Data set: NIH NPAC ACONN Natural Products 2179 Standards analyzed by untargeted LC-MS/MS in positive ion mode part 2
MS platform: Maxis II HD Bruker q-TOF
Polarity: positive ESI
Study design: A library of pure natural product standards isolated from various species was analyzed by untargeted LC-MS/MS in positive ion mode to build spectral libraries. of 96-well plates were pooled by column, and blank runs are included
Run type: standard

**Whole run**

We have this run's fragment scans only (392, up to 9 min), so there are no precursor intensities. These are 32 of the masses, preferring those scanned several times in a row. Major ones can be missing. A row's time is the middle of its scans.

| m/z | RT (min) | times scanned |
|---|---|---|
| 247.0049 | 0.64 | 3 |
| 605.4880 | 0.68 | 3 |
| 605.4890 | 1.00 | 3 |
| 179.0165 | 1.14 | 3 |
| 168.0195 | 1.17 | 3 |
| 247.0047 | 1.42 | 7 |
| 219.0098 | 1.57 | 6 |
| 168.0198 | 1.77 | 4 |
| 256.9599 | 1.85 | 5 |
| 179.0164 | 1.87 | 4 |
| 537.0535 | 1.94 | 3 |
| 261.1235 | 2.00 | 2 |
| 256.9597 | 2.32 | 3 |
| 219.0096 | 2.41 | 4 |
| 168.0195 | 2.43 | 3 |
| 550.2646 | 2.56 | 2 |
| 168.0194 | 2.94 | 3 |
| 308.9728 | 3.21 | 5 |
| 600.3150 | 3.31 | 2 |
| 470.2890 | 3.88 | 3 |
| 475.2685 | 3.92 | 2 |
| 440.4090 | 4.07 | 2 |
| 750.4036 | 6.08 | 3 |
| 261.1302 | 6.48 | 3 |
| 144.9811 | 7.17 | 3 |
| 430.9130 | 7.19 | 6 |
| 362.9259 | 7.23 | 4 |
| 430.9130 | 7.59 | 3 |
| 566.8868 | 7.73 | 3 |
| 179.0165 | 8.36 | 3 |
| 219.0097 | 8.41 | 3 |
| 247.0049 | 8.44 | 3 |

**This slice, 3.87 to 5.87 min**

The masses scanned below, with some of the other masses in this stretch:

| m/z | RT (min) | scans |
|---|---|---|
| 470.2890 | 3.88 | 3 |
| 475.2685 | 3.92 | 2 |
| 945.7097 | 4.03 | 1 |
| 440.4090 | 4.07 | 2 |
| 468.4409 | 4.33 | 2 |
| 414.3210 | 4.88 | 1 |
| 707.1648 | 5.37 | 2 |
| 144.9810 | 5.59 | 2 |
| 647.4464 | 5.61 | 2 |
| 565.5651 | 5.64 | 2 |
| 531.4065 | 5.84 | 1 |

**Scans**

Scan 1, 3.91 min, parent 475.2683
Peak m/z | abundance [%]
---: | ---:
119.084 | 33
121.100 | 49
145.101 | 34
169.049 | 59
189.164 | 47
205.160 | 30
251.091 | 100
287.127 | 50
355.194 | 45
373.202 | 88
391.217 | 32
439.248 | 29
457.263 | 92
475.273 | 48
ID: Composition C27H39O7+; not identified further.

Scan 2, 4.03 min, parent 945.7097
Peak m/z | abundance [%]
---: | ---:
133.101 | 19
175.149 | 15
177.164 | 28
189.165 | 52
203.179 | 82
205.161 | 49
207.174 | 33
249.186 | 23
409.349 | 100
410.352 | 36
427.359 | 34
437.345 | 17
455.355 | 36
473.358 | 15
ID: Composition C60H97O8+; not identified further. Likely class: Prenol lipids.

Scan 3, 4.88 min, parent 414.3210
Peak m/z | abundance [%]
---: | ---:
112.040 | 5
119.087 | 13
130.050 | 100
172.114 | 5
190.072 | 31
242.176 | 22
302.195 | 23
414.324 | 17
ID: C23H44NO5+; most likely C23H43NO5 as [M+H]+. No structure assigned.

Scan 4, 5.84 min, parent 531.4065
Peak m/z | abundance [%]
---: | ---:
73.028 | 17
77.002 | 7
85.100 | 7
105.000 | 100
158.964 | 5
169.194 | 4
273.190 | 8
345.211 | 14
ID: C30H59O5S+; most likely C30H58O5S as [M+H]+. No structure assigned. Likely class: Carboxylic acids and derivatives.
Chance of each structure for C30H58O5S [M+H]+:
  Didodecyl 3,3'-sulphinylbispropionate, CCCCCCCCCCCCOC(=O)CC[S+]([O-])CCC(=O)OCCCCCCCCCCCC 0.44
  CCCCCCCCCCCCOC(=O)CCSCCC(=O)OCCCCCCC(O)CCCCC 0.04
  CCCCCCCCCCCCOC(=O)CCSCC(O)C(=O)OCCCCCCCCCCCC 0.03
  CCCCCCCCCCCCOC(=O)CCSCCC(=O)OCCCCCCCCCCCCO (in silico) 0.03
  other 0.46

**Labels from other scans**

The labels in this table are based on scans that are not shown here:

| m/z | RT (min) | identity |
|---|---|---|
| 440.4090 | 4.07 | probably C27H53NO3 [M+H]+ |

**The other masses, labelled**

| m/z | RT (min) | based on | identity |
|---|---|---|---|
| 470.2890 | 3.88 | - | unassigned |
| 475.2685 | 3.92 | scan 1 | C27H39O7+ |
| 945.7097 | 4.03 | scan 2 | C60H97O8+ |
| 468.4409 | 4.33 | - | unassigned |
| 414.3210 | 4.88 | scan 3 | probably C23H43NO5 [M+H]+ |
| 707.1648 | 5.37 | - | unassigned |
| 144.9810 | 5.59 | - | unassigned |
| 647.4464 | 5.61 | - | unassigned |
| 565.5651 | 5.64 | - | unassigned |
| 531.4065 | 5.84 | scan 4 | probably C30H58O5S [M+H]+ |